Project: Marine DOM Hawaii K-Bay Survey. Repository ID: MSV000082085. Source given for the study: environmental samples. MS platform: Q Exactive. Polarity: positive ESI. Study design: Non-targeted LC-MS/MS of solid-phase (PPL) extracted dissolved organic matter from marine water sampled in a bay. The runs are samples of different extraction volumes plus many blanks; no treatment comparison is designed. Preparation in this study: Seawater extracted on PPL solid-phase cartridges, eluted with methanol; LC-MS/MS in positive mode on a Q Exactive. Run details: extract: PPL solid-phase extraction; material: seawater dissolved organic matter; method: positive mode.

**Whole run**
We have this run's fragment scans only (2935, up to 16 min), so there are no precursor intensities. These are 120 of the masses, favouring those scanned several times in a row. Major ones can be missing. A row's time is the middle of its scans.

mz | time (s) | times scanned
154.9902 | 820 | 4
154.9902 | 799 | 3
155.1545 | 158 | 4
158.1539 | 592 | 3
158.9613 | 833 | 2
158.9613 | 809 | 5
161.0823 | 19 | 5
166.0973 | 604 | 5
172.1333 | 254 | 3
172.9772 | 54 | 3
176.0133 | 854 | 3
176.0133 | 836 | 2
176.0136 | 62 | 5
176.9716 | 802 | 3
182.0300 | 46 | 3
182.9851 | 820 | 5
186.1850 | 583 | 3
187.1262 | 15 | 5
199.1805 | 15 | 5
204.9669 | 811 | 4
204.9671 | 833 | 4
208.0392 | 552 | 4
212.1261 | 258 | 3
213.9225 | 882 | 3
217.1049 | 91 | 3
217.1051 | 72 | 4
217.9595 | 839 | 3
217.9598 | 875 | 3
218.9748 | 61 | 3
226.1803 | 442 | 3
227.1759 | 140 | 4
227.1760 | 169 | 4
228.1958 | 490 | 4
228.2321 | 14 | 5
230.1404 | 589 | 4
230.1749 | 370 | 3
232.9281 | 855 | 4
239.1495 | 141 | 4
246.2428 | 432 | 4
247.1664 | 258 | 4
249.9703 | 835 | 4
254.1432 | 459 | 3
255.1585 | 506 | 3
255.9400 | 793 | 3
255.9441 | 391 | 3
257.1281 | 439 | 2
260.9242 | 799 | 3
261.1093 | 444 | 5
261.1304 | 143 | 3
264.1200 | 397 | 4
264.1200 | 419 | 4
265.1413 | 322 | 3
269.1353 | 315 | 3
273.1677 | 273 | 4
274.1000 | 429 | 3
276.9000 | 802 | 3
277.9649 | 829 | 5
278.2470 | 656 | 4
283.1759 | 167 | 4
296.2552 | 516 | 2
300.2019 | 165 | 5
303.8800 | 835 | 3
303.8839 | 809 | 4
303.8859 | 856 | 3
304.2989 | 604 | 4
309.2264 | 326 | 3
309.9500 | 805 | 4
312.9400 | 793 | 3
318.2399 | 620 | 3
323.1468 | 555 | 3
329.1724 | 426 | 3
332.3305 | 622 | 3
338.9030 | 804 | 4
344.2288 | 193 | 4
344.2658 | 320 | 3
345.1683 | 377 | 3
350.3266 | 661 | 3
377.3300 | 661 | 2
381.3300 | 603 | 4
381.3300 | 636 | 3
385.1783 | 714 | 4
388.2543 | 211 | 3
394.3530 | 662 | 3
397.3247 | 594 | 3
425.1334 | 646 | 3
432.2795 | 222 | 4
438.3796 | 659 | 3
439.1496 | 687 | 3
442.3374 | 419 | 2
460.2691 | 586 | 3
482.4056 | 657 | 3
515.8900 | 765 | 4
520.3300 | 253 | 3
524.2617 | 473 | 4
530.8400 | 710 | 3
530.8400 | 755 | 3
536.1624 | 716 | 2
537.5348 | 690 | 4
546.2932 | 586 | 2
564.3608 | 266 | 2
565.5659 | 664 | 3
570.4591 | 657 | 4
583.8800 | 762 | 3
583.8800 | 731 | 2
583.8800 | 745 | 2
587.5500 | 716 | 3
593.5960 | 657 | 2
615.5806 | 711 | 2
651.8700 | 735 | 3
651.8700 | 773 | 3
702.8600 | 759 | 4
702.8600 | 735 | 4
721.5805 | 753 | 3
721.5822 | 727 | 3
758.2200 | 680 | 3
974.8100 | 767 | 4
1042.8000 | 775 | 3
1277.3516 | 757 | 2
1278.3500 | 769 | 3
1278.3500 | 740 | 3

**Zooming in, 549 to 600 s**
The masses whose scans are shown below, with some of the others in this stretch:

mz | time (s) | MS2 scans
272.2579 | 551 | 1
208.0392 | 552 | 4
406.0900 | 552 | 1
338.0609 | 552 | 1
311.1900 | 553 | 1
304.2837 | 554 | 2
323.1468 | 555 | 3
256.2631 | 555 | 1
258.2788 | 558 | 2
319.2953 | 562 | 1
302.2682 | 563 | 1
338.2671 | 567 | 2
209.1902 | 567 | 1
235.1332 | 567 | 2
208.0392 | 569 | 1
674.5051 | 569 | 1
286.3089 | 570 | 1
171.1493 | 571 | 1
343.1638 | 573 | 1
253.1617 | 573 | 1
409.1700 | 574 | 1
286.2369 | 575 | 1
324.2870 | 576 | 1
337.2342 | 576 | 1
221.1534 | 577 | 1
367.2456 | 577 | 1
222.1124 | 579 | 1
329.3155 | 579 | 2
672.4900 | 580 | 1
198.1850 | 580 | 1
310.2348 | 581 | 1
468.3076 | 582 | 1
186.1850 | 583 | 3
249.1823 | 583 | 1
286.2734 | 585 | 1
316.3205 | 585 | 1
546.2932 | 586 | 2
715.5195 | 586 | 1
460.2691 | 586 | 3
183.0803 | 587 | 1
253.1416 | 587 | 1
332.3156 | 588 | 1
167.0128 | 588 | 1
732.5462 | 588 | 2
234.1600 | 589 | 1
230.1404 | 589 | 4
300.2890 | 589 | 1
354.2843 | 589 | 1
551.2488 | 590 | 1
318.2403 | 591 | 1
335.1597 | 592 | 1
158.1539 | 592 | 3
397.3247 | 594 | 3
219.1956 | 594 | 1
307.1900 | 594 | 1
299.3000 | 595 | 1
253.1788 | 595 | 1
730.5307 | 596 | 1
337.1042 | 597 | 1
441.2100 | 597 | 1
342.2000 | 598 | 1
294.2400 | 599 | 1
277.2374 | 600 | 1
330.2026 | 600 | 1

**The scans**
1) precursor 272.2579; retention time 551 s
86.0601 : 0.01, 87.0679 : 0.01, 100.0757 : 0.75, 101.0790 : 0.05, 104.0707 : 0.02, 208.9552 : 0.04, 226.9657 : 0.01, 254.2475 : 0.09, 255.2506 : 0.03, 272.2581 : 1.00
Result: C16H34NO2+; most likely C16H33NO2 as [M+H]+. No structure assigned. Confidence 0.96.
Ranked candidates for C16H33NO2 [M+H]+: 0.23 4-dodecyl-4-oxidomorpholin-4-ium, CCCCCCCCCCCC[N+]1([O-])CCOCC1; 0.77 none of these
Assigned peaks: 100.0757 C5H10NO+; 254.2475 C16H32NO+; 272.2581 C16H34NO2+ precursor

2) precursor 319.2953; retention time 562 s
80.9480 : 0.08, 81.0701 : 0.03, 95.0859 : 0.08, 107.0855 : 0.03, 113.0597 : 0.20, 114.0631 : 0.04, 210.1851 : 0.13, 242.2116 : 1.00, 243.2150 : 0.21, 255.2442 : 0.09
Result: Composition C17H39N2O3+; not identified further. This ion alone may not settle the call. Confidence 0.91.
Assigned peaks: 95.0859 C7H11+; 113.0597 C6H9O2+; 242.2116 C14H28NO2+; 255.2442 C15H31N2O+

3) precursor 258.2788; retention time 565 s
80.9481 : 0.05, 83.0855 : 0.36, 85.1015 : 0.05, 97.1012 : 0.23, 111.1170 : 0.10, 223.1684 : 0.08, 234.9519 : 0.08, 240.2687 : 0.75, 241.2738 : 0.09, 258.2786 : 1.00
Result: C16H36NO+; most likely C16H35NO as [M+H]+. No structure assigned. Confidence 0.99.
Ranked candidates for C16H35NO [M+H]+: 0.30 1-aminohexadecan-2-ol, CCCCCCCCCCCCCCC(O)CN; 0.70 none of these
Assigned peaks: 83.0855 C6H11+; 85.1015 C6H13+; 97.1012 C7H13+; 111.1170 C8H15+; 240.2687 C16H34N+; 258.2786 C16H36NO+ precursor

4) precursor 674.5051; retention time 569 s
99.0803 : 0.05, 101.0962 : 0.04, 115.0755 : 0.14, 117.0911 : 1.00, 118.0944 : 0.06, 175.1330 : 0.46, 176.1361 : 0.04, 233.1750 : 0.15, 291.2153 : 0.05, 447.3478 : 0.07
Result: Likely PPG (11), CC(O)COC(C)COC(C)COC(C)COC(C)COC(C)COC(C)COC(C)COC(C)COC(C)COC(C)CO (C33H68O12, [M+NH4]+). Confidence 0.71. Class: Organooxygen compounds.
Ranked candidates for C33H68O12 [M+NH4]+: 0.71 PPG (11), CC(O)COC(C)COC(C)COC(C)COC(C)COC(C)COC(C)COC(C)COC(C)COC(C)COC(C)CO; 0.29 none of these
Assigned peaks: 99.0803 C6H11O+; 115.0755 C6H11O2+; 117.0911 C6H13O2+; 175.1330 C9H19O3+; 233.1750 C12H25O4+; 291.2153 C15H31O5+

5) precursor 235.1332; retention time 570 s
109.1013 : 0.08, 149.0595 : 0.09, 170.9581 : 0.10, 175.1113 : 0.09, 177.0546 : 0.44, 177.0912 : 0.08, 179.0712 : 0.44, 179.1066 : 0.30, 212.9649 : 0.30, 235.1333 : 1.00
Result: C14H19O3+; most likely C14H18O3 as [M+H]+. No structure assigned. Confidence 0.72.
Assigned peaks: 109.1013 C8H13+; 149.0595 C9H9O2+; 175.1113 C12H15O+; 177.0546 C10H9O3+; 177.0912 C11H13O2+; 179.0712 C10H11O3+; 179.1066 C11H15O2+; 235.1333 C14H19O3+ precursor

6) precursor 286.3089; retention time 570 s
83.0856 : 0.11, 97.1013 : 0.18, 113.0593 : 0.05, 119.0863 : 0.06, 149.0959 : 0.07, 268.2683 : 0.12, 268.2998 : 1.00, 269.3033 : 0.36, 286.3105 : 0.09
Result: Tentatively 1-aminooctadecan-4-ol, CCCCCCCCCCCCCCC(O)CCCN or a related isomer (C18H39NO, [M+H]+). Confidence 0.53.
Assigned peaks: 83.0856 C6H11+; 97.1013 C7H13+; 268.2998 C18H38N+; 286.3105 C18H40NO+ precursor

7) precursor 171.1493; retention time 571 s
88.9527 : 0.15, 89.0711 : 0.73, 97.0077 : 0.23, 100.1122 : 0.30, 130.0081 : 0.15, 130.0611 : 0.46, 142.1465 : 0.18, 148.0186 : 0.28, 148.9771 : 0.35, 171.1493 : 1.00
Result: C9H19N2O+; most likely C9H18N2O as [M+H]+. No structure assigned.

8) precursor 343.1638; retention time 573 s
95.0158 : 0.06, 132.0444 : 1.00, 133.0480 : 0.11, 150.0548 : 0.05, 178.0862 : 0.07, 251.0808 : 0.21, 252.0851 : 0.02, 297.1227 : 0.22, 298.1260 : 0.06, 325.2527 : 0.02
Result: Tentatively CCOC(=O)Nc1ccccc1Cc1ccccc1NC(=O)OCC or a related isomer (C19H22N2O4, [M+H]+). Confidence 0.52. Class: Benzene and substituted derivatives.
Ranked candidates for C19H22N2O4 [M+H]+: 0.32 CCOC(=O)Nc1ccccc1Cc1ccccc1NC(=O)OCC; 0.26 CCOC(=O)Nc1ccc(Cc2ccc(NC(=O)OCC)cc2)cc1; 0.06 CCOC(=O)Nc1ccc(Cc2ccccc2NC(=O)OCC)cc1; 0.36 none of these
Assigned peaks: 132.0444 C8H6NO+; 150.0548 C8H8NO2+; 178.0862 C10H12NO2+; 297.1227 C17H17N2O3+

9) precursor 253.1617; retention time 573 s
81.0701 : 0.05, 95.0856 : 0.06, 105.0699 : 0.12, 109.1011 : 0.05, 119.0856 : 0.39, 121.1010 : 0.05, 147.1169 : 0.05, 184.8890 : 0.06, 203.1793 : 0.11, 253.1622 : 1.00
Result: Best ion formula, uncertain: C15H25OS+. Confidence 0.85.
Assigned peaks: 81.0701 C6H9+; 95.0856 C7H11+; 105.0699 C8H9+; 109.1011 C8H13+; 119.0856 C9H11+; 121.1010 C9H13+; 147.1169 C11H15+; 203.1793 C15H23+; 253.1622 C15H25OS+ precursor

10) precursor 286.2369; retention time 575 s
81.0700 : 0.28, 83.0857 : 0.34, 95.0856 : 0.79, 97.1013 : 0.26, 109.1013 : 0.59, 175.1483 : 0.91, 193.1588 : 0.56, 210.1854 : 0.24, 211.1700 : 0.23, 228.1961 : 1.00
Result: Composition C16H32NO3+; not identified further. Confidence 0.99.
Assigned peaks: 81.0700 C6H9+; 83.0857 C6H11+; 95.0856 C7H11+; 97.1013 C7H13+; 109.1013 C8H13+; 175.1483 C13H19+; 193.1588 C13H21O+; 210.1854 C13H24NO+; 211.1700 C13H23O2+; 228.1961 C13H26NO2+

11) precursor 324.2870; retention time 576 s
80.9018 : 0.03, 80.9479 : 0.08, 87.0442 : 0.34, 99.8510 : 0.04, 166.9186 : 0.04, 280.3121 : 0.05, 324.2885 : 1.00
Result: Composition C18H39NNaO2+; not identified further. This ion alone may not settle the call. Confidence 0.91.
Assigned peaks: 87.0442 C4H7O2+; 324.2885 C18H39NNaO2+ precursor

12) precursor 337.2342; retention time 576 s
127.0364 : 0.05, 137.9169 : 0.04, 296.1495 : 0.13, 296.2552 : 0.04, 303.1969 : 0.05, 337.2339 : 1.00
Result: Best ion formula, uncertain: C18H34NaO4+.

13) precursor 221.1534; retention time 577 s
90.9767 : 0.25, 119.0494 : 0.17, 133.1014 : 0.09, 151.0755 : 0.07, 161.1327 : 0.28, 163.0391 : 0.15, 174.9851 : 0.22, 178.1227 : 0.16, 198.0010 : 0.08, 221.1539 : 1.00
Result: Composition C14H21O2+; not identified further.

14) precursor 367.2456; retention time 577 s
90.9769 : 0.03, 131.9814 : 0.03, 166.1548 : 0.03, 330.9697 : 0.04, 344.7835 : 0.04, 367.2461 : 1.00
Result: Composition C19H36NaO5+; not identified further. This ion alone may not settle the call.

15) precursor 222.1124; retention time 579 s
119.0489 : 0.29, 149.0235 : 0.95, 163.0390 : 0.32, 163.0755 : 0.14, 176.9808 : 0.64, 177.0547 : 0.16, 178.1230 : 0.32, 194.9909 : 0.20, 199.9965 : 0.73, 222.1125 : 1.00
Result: Best ion formula, uncertain: C12H16NO3+. Confidence 0.69.
Assigned peaks: 119.0489 C8H7O+; 149.0235 C8H5O3+; 163.0390 C9H7O3+; 163.0755 C10H11O2+; 177.0547 C10H9O3+; 178.1230 C11H16NO+; 222.1125 C12H16NO3+ precursor

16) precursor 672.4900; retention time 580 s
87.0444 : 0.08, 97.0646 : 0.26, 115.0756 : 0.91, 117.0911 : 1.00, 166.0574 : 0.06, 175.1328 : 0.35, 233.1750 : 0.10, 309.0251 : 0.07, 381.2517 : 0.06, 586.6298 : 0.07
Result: C33H70NO12+; most likely C33H66O12 as [M+NH4]+. No structure assigned. Confidence 0.84.
Ranked candidates for C33H66O12 [M+NH4]+: 0.13 CC(O)COC(C)COC(C)COC(C)COC(C)COC(C)COC(C)COC(C)COC(C)COC(C)COCC1CO1 (in silico); 0.87 none of these
Assigned peaks: 87.0444 C4H7O2+; 97.0646 C6H9O+; 115.0756 C6H11O2+; 117.0911 C6H13O2+; 175.1328 C9H19O3+; 233.1750 C12H25O4+

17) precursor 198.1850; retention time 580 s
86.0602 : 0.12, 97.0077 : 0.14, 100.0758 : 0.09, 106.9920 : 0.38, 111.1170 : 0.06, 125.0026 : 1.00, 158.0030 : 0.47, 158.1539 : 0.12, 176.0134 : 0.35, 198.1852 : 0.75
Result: Composition C12H24NO+; not identified further. A better scan would help confirm this. Some main peaks are unassigned, so the spectrum may be mixed.

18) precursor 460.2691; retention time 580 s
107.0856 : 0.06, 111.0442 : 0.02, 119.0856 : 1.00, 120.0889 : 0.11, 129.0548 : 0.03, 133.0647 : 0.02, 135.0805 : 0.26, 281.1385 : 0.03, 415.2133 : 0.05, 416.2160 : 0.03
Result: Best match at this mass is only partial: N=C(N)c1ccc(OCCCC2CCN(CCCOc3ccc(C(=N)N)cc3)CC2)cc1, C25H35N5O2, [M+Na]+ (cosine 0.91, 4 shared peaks).

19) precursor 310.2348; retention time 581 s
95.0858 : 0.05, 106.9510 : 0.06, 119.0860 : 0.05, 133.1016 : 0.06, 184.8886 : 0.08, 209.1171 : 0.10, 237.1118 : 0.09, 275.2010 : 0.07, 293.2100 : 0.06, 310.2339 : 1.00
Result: Composition C16H33NNaO3+; not identified further. This ion alone may not settle the call.

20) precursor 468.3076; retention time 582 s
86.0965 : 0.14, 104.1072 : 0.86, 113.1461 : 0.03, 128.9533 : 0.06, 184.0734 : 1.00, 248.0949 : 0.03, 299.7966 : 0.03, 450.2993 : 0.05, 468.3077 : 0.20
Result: Level 3: LPC 14:0 | C22H46NO7P | [M+H]+.
Assigned peaks: 86.0965 C5H12N+; 104.1072 C5H14NO+; 184.0734 C5H15NO4P+; 450.2993 C22H45NO6P+; 468.3077 C22H47NO7P+ precursor

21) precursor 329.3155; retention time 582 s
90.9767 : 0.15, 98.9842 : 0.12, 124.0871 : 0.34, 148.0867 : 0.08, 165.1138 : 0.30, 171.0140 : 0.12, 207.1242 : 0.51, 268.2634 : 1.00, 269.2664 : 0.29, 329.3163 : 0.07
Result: Best ion formula, uncertain: C19H41N2O2+. A better scan would help confirm this.

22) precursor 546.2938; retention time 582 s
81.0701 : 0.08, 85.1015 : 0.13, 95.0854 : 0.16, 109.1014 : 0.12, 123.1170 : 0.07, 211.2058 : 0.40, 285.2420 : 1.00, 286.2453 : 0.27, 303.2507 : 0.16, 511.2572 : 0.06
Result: A weak lead: SQMG 14:0, C23H44O11S, [M+NH4]+. Confidence 0.65.
Assigned peaks: 81.0701 C6H9+; 85.1015 C6H13+; 95.0854 C7H11+; 109.1014 C8H13+; 123.1170 C9H15+; 211.2058 C14H27O+; 285.2420 C17H33O3+; 511.2572 C23H43O10S+

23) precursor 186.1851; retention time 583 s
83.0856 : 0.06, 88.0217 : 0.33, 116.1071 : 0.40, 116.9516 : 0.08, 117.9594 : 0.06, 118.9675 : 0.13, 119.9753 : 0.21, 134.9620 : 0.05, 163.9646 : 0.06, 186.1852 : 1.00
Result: C11H24NO+; most likely C11H23NO as [M+H]+. No structure assigned.

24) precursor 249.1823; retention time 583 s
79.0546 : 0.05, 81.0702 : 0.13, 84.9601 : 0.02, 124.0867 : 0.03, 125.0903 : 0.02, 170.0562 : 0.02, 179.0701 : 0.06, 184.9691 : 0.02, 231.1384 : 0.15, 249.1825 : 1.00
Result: Composition C14H26NaO2+; not identified further. This ion alone may not settle the call.

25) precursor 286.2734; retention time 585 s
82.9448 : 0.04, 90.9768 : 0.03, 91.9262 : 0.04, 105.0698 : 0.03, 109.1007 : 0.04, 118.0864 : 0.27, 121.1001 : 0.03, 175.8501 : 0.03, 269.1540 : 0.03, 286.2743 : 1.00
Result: Best ion formula, uncertain: C17H36NO2+. Confidence 0.88.
Assigned peaks: 105.0698 C8H9+; 109.1007 C8H13+; 118.0864 C5H12NO2+; 286.2743 C17H36NO2+ precursor

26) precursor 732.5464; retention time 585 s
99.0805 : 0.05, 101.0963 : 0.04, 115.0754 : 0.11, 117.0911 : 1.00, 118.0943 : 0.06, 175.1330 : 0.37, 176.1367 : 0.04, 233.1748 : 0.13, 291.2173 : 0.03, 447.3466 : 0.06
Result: [M+NH4]+ of C36H74O13; best candidate, uncertain: PPG (12), CC(O)COC(C)COC(C)COC(C)COC(C)COC(C)COC(C)COC(C)COC(C)COC(C)COC(C)COC(C)CO. Confidence 0.68. Class: Organooxygen compounds.
Ranked candidates for C36H74O13 [M+NH4]+: 0.68 PPG (12), CC(O)COC(C)COC(C)COC(C)COC(C)COC(C)COC(C)COC(C)COC(C)COC(C)COC(C)COC(C)CO; 0.05 OCCCOCCCOCCCOCCCOCCCOCCCOCCCOCCCOCCCOCCCOCCCOCCCO; 0.27 none of these
Assigned peaks: 99.0805 C6H11O+; 115.0754 C6H11O2+; 117.0911 C6H13O2+; 175.1330 C9H19O3+; 233.1748 C12H25O4+

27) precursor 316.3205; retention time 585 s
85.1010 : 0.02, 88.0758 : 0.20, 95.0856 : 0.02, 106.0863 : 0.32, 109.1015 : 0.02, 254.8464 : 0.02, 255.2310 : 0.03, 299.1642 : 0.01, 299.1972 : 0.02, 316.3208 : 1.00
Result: Composition C19H42NO2+; not identified further. Confidence 1.00.
Assigned peaks: 85.1010 C6H13+; 95.0856 C7H11+; 109.1015 C8H13+; 316.3208 C19H42NO2+ precursor

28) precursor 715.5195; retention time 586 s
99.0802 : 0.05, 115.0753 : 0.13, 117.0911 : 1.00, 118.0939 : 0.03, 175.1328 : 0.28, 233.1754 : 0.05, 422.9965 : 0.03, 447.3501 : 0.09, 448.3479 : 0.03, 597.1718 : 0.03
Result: Appears at about the same time as scan 26, and the two masses fit one molecule, C36H74O13, as [M+NH4]+ there and [M+H]+ here. [M+H]+ of C36H74O13; best candidate, uncertain: PPG (12), CC(O)COC(C)COC(C)COC(C)COC(C)COC(C)COC(C)COC(C)COC(C)COC(C)COC(C)COC(C)CO. Confidence 0.67. Class: Organooxygen compounds.
Ranked candidates for C36H74O13 [M+H]+: 0.67 PPG (12), CC(O)COC(C)COC(C)COC(C)COC(C)COC(C)COC(C)COC(C)COC(C)COC(C)COC(C)COC(C)CO; 0.33 none of these
Assigned peaks: 99.0802 C6H11O+; 115.0753 C6H11O2+; 117.0911 C6H13O2+; 175.1328 C9H19O3+; 233.1754 C12H25O4+

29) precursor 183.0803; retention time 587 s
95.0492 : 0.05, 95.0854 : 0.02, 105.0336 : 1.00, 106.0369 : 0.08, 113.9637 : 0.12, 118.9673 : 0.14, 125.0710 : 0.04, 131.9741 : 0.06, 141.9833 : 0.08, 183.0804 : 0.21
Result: C13H11O+; most likely C13H10O as [M+H]+. No structure assigned. Confidence 0.92. Class: Benzene and substituted derivatives. A better scan would help confirm this.
Ranked candidates for C13H10O [M+H]+: 0.39 Benzophenone, O=C(c1ccccc1)c1ccccc1; 0.61 none of these
Assigned peaks: 95.0492 C6H7O+; 105.0336 C7H5O+; 183.0804 C13H11O+ precursor

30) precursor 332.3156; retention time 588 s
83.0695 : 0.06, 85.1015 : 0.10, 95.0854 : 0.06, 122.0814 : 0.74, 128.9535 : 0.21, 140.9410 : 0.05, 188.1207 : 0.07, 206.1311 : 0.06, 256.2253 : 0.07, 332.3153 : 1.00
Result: Best ion formula, uncertain: C19H42NO3+. Confidence 0.51.
Ranked candidates for C19H38O3 [M+NH4]+: 0.12 pentadecyl 4-hydroxybutanoate, CCCCCCCCCCCCCCCOC(=O)CCCO; 0.88 none of these
Assigned peaks: 85.1015 C6H13+; 95.0854 C7H11+; 122.0814 C4H12NO3+; 332.3153 C19H42NO3+ precursor

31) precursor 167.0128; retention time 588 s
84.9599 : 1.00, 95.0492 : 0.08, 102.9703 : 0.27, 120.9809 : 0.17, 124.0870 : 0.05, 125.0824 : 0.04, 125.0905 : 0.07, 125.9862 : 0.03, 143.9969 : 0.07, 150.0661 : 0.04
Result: Reads as inorganic or metal-containing ion. Confidence 0.80.

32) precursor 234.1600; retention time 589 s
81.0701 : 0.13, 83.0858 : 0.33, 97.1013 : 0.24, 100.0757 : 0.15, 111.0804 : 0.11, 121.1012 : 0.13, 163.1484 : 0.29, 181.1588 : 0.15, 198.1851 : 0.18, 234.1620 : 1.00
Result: Ranked ion formulas (unconfirmed): C13H20N3O+ 0.27.

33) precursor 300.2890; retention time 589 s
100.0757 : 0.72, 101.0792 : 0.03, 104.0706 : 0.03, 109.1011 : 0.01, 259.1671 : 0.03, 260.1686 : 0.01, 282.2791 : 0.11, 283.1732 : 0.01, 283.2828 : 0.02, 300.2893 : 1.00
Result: Probably SPB 18:1;O2, C18H37NO2, as [M+H]+. Confidence 0.86.
Assigned peaks: 100.0757 C5H10NO+; 282.2791 C18H36NO+; 300.2893 C18H38NO2+ precursor

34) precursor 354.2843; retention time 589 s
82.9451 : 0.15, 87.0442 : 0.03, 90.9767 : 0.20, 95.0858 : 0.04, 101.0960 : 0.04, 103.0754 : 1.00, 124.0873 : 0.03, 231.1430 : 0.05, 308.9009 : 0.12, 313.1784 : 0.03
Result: C17H40NO6+; most likely C17H36O6 as [M+NH4]+. No structure assigned. Confidence 0.82. Class: Organooxygen compounds.
Ranked candidates for C17H36O6 [M+NH4]+: 0.15 CCCCCCOCCOCCOCCOCCOCCOC; 0.85 none of these
Assigned peaks: 101.0960 C6H13O+; 103.0754 C5H11O2+

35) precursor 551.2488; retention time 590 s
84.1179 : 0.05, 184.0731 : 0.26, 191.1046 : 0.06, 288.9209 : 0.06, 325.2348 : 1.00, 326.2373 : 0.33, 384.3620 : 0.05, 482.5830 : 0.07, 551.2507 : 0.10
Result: Comes out with scan 22, and together they fit one molecule, C23H44O11S, as [M+NH4]+ there and [M+Na]+ here. A weak lead: SQMG 14:0, C23H44O11S, [M+Na]+. Confidence 0.51.
Assigned peaks: 191.1046 C10H16NaO2+; 325.2348 C17H34NaO4+; 551.2507 C23H44NaO11S+ precursor

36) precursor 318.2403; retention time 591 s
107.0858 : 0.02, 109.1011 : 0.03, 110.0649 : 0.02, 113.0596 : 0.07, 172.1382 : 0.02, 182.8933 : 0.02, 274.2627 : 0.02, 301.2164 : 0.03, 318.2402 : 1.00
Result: Composition C18H33NNaO2+; not identified further. This ion alone may not settle the call. Confidence 0.98.
Assigned peaks: 107.0858 C8H11+; 109.1011 C8H13+; 113.0596 C6H9O2+; 318.2402 C18H33NNaO2+ precursor

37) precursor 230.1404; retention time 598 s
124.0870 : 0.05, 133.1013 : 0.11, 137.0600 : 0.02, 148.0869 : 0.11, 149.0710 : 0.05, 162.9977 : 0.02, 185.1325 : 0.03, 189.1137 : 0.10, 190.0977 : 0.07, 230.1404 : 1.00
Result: Composition C12H16N5+; not identified further. Confidence 0.98. Class: Diazines. A better scan would help confirm this.
Assigned peaks: 124.0870 C6H10N3+; 148.0869 C8H10N3+; 189.1137 C10H13N4+; 230.1404 C12H16N5+ precursor

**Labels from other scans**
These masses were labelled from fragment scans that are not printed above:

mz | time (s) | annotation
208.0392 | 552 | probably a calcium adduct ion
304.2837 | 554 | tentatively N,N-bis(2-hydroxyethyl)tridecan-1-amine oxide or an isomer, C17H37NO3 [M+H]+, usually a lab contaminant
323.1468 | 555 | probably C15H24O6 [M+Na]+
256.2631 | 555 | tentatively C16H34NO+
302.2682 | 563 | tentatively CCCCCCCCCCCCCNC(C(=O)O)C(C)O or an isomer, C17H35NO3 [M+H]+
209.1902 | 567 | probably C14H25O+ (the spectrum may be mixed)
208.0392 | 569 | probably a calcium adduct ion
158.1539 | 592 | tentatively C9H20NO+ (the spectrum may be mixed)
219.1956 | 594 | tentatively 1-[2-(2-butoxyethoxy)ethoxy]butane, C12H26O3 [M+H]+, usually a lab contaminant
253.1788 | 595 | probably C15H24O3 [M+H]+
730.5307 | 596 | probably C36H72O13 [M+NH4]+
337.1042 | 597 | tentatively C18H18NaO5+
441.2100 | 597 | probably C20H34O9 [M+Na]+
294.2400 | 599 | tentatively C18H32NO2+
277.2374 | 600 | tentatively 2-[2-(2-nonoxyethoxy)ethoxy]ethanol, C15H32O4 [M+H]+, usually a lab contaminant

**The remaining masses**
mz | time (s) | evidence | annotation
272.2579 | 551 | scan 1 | probably C16H33NO2 [M+H]+
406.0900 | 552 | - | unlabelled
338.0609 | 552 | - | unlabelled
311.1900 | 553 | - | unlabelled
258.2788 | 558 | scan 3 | probably C16H35NO [M+H]+
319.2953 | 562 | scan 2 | probably C17H39N2O3+
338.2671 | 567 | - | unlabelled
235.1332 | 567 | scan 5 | probably C14H18O3 [M+H]+
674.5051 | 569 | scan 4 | likely PPG (11), C33H68O12 [M+NH4]+, usually a lab contaminant
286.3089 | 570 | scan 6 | tentatively 1-aminooctadecan-4-ol or an isomer, C18H39NO [M+H]+
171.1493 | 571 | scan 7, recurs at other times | probably C9H18N2O [M+H]+ (perhaps background, or a peak's tail)
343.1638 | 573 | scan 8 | tentatively CCOC(=O)Nc1ccccc1Cc1ccccc1NC(=O)OCC or an isomer, C19H22N2O4 [M+H]+, usually a lab contaminant
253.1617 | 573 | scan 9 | tentatively C15H25OS+
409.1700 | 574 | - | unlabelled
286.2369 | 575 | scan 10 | C16H32NO3+
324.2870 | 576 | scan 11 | probably C18H39NNaO2+
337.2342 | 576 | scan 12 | tentatively C18H34NaO4+
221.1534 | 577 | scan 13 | probably C14H21O2+
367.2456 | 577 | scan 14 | probably C19H36NaO5+
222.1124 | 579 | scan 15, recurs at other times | tentatively C12H16NO3+ (perhaps background, or a peak's tail)
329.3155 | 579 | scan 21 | tentatively C19H41N2O2+
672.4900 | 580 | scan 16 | probably C33H66O12 [M+NH4]+
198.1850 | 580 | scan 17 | probably C12H24NO+ (the spectrum may be mixed)
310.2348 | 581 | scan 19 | probably C16H33NNaO3+
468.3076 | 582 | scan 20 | LPC 14:0, C22H46NO7P [M+H]+
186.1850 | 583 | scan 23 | probably C11H23NO [M+H]+
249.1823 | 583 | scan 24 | probably C14H26NaO2+
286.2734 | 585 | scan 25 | tentatively C17H36NO2+
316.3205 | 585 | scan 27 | C19H42NO2+
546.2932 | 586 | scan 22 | tentatively SQMG 14:0, C23H44O11S [M+NH4]+
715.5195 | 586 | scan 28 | tentatively PPG (12), C36H74O13 [M+H]+, usually a lab contaminant
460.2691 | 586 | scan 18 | unlabelled
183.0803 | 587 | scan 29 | probably C13H10O [M+H]+
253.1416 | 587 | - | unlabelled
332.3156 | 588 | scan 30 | tentatively C19H42NO3+
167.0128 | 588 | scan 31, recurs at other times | probably an inorganic or metal-containing ion (perhaps background, or a peak's tail)
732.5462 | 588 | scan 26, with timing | probably [M+NH4]+ of the molecule that gives 715.5195 (tentatively PPG (12)), usually a lab contaminant
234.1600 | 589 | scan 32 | unlabelled
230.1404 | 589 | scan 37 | probably C12H16N5+
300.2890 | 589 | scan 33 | likely SPB 18:1;O2, C18H37NO2 [M+H]+
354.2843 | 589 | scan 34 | probably C17H36O6 [M+NH4]+
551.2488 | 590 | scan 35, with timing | probably [M+Na]+ of the molecule that gives 546.2932 (tentatively SQMG 14:0)
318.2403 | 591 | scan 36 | probably C18H33NNaO2+
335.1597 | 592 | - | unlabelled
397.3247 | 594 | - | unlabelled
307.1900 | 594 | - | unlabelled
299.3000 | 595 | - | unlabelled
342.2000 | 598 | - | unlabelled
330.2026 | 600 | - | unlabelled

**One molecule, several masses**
- At 586 s, 2 masses probably come from one molecule, tentatively SQMG 14:0 (C23H44O11S): 546.2932 [M+NH4]+ and 551.2488 [M+Na]+.
- At 586 s, 2 masses probably come from one molecule, tentatively PPG (12) (C36H74O13), usually a lab contaminant: 715.5195 [M+H]+ and 732.5462 [M+NH4]+.